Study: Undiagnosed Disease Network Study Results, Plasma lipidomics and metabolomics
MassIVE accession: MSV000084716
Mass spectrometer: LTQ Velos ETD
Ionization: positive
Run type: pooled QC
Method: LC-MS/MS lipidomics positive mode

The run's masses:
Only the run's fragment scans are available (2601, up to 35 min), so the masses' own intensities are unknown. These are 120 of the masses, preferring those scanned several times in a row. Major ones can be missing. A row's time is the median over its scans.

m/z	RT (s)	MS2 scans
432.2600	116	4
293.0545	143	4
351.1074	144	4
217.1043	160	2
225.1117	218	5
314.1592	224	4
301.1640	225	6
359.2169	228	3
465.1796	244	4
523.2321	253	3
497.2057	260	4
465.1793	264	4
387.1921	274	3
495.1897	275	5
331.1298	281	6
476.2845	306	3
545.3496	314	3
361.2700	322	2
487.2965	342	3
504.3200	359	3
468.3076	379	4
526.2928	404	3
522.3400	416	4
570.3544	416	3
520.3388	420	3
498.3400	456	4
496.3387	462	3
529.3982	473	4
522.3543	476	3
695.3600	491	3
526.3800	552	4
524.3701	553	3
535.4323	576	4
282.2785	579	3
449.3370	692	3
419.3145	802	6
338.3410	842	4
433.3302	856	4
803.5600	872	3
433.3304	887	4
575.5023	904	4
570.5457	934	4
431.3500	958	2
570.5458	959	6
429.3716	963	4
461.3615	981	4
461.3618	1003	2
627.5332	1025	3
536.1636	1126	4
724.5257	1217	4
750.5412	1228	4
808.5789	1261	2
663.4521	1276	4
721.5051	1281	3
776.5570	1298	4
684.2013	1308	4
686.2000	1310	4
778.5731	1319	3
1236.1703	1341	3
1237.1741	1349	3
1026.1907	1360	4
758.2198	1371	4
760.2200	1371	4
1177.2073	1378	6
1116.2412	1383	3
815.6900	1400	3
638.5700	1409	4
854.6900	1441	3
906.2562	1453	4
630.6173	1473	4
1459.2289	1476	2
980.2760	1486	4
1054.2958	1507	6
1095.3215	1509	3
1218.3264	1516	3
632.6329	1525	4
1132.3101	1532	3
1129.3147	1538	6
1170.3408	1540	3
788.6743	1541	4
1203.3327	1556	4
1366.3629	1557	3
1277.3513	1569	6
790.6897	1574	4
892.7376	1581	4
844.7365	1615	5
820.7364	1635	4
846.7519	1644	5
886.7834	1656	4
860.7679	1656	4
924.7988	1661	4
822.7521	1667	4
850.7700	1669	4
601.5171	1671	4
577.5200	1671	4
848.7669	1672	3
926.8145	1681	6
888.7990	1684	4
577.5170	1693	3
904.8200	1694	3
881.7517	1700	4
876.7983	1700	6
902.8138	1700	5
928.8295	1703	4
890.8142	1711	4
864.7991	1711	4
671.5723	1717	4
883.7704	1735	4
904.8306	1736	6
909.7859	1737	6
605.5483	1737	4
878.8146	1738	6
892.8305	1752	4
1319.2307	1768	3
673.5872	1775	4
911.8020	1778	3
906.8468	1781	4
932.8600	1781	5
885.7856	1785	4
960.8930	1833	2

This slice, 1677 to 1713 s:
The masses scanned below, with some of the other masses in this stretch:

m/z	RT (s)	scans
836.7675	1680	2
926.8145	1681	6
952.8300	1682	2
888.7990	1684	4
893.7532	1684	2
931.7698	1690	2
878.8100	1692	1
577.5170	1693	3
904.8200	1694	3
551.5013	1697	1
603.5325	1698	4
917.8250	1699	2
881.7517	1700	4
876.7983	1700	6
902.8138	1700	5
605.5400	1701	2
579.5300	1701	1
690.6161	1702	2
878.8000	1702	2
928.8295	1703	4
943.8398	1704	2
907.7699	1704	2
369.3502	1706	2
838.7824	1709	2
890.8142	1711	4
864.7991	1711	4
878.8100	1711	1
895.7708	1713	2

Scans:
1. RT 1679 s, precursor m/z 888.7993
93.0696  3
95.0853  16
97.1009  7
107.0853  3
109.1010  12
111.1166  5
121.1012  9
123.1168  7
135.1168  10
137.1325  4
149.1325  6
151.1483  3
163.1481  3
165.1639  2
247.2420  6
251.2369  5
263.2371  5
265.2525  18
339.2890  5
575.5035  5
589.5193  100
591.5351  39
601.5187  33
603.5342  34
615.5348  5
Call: Level 3: TG 53:3 | C56H102O6 | [M+NH4]+. Sum composition; the individual chains are not resolved.
Annotated peaks:
  615.5348 C40H71O4+
  603.5342 C39H71O4+
  601.5187 C39H69O4+
  591.5351 C38H71O4+
  589.5193 C38H69O4+
  575.5035 C37H67O4+
  339.2890 C21H39O3+
  265.2525 C18H33O+
  263.2371 C18H31O+
  251.2369 C17H31O+
  247.2420 C18H31+
  149.1325 C11H17+
  135.1168 C10H15+
  123.1168 C9H15+
  121.1012 C9H13+
  111.1166 C8H15+
  109.1010 C8H13+
  97.1009 C7H13+
  95.0853 C7H11+

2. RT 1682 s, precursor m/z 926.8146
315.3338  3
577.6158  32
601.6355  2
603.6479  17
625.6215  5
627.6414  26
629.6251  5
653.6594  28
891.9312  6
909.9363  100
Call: Ion formula probably C59H108NO6+.

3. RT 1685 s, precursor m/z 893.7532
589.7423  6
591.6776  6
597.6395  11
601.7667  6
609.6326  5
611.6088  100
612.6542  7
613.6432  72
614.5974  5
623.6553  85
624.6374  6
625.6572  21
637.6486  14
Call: Appears at about the same time as scan 1, and the two masses fit one molecule, C56H102O6, as [M+NH4]+ there and [M+Na]+ here. So this ion is probably C56H102NaO6+.

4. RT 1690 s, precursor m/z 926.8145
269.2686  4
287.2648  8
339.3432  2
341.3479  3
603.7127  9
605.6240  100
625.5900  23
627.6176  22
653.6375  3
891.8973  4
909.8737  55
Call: Ion formula probably C59H108NO6+.
Annotated peaks:
  625.5900 C43H77O2+
  605.6240 C41H81O2+

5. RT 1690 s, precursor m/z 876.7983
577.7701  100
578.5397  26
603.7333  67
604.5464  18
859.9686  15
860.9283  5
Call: Ion formula probably C55H106NO6+.

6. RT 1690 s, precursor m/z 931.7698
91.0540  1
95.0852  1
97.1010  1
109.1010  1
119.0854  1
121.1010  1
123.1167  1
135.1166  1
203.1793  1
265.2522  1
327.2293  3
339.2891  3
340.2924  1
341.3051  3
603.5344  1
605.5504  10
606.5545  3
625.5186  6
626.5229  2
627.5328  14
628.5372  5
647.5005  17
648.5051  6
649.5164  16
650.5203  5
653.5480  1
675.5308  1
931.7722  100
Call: Likely formula C59H104O6 ([M+Na]+, ion C59H104NaO6+).
Annotated peaks:
  931.7722 precursor
  675.5308 C43H72NaO4+
  647.5005 C41H68NaO4+
  625.5186 C41H69O4+
  605.5504 C39H73O4+
  603.5344 C39H71O4+
  341.3051 C21H41O3+
  339.2891 C21H39O3+
  327.2293 C20H32NaO2+
  265.2522 C18H33O+
  203.1793 C15H23+
  121.1010 C9H13+
  109.1010 C8H13+
  95.0852 C7H11+

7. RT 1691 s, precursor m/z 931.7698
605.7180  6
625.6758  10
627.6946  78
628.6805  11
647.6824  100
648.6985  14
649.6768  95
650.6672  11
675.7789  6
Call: Ion formula C59H104NaO6+; adduct and structure open. This scan alone may not settle the call.

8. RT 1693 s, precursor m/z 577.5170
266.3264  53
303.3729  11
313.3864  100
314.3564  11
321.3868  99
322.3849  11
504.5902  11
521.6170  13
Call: Ion formula probably C37H69O4+. This scan alone may not settle the call.

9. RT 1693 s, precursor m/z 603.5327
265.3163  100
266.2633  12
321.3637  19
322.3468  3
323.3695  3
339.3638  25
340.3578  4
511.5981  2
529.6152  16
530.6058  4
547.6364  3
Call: Ion formula probably C39H71O4+. This scan alone may not settle the call. Much of the strong signal is not assigned to this ion.

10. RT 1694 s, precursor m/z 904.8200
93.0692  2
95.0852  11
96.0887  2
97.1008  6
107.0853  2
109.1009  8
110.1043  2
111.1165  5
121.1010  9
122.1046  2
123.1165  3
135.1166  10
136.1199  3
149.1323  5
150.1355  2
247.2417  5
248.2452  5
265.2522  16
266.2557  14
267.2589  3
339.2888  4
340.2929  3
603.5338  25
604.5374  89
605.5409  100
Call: Ion formula C57H108NO6+; adduct and structure open. What was isolated is the M+2 isotope of that ion.

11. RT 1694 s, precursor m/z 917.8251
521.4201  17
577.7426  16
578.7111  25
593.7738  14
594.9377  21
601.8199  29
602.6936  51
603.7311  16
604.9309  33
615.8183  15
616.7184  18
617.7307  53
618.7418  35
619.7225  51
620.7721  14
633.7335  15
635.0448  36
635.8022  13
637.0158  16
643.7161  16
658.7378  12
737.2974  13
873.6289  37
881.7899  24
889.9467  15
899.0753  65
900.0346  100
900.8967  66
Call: Ion formula probably C57H109N2O6+. Another ion of the same compound would help confirm this.

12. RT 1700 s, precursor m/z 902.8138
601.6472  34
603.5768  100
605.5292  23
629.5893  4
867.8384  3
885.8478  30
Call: Ion formula probably C57H108NO6+.

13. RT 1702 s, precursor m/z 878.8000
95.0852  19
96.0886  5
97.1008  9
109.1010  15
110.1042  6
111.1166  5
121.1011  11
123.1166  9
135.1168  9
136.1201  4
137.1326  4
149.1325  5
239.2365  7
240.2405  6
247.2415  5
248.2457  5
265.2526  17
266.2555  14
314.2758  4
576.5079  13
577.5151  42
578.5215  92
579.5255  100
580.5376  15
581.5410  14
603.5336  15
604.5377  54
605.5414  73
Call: Fragments with one fitting formula: 149.1325 C11H17+, 135.1168 C10H15+, 123.1166 C9H15+, 121.1011 C9H13+, 111.1166 C8H15+, 109.1010 C8H13+, 97.1008 C7H13+, 95.0852 C7H11+.

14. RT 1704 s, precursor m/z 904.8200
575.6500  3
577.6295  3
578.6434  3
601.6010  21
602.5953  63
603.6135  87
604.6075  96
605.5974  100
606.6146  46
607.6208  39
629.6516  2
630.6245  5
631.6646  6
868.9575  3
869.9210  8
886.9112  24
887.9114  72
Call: Ion formula probably C57H108NO6+. What was isolated is the M+2 isotope of that ion.

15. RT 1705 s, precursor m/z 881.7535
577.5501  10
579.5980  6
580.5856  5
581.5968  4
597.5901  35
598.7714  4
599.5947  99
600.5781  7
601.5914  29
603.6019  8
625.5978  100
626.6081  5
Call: Ion formula C55H102NaO6+; adduct and structure open. Class: Glycerolipids. This scan alone may not settle the call.
Annotated peaks:
  603.6019 C39H80NaO2+
  601.5914 C41H77O2+
  599.5947 C38H79O4+
  577.5501 C36H74NaO3+

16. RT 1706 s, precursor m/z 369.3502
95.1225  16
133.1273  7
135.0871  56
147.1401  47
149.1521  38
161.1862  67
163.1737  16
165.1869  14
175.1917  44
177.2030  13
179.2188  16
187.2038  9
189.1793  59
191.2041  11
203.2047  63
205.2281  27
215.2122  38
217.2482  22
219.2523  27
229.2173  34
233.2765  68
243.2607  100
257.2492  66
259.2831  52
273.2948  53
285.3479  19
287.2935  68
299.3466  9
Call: Ion formula probably C27H45+. This scan alone may not settle the call. Much of the strong signal is not assigned to this ion.

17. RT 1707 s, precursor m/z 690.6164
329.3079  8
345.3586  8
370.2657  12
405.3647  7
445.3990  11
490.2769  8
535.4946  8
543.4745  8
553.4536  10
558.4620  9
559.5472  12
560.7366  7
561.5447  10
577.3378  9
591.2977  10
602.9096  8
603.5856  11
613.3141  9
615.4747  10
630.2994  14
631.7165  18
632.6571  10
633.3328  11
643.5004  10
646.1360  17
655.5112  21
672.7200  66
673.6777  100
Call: Ion formula probably C47H80NO2+. This scan alone may not settle the call.

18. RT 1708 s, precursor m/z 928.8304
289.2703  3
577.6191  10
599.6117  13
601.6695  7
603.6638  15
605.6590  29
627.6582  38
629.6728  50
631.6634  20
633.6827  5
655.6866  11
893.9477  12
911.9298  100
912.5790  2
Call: Ion formula probably C59H110NO6+.

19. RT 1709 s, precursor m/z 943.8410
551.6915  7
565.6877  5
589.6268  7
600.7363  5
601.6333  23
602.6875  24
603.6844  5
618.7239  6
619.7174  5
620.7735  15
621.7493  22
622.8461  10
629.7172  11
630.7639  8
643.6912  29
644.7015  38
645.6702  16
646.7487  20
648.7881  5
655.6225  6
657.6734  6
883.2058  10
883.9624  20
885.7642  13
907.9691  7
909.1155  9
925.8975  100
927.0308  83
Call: Ion formula probably C59H111N2O6+. Another ion of the same compound would help confirm this.

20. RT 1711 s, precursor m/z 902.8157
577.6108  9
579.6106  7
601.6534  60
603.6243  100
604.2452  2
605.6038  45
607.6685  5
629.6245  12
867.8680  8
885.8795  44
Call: Ion formula C57H108NO6+; adduct and structure open. This scan alone may not settle the call.

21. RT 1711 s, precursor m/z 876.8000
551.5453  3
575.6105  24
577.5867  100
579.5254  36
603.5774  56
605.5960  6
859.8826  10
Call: Ion formula probably C55H106NO6+. This scan alone may not settle the call.

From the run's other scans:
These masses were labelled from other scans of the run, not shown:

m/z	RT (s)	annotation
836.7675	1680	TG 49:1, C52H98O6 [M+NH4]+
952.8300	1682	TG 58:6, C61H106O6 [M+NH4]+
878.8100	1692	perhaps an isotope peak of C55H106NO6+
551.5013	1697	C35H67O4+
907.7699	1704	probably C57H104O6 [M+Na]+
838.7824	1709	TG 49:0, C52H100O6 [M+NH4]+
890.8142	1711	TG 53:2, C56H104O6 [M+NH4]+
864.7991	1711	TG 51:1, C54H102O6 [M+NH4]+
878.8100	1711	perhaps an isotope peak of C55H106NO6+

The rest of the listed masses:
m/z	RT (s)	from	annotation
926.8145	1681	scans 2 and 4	tentatively C59H108NO6+
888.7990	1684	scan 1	TG 53:3, C56H102O6 [M+NH4]+
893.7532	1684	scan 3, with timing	probably [M+Na]+ of the molecule that gives 888.7990 (TG 53:3)
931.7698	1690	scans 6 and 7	probably C59H104O6 [M+Na]+
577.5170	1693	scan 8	tentatively C37H69O4+
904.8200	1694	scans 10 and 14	perhaps an isotope peak of C57H108NO6+
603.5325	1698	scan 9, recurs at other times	tentatively C39H71O4+ (the spectrum may be mixed) (perhaps background, or a peak's tail)
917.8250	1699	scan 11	tentatively C57H109N2O6+
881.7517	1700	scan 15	probably C55H102NaO6+
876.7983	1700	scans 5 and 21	tentatively C55H106NO6+
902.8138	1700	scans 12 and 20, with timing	probably [M+NH4]+ of the molecule that gives 907.7699 (C57H104O6)
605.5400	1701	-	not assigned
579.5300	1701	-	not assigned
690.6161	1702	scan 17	tentatively C47H80NO2+
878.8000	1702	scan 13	not assigned
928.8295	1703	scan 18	tentatively C59H110NO6+
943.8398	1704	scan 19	tentatively C59H111N2O6+
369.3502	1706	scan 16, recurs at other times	tentatively C27H45+ (the spectrum may be mixed) (perhaps background, or a peak's tail)
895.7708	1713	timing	probably [M+Na]+ of the molecule that gives 890.8142 (TG 53:2)

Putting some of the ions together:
- At 1684 s, 2 masses probably come from one molecule, TG 53:3 (C56H102O6): 888.7990 [M+NH4]+ and 893.7532 [M+Na]+.
- At 1704 s, 2 masses probably come from one molecule, C57H104O6: 907.7699 [M+Na]+ and 902.8138 [M+NH4]+.
- At 1711 s, 2 masses probably come from one molecule, TG 53:2 (C56H104O6): 890.8142 [M+NH4]+ and 895.7708 [M+Na]+.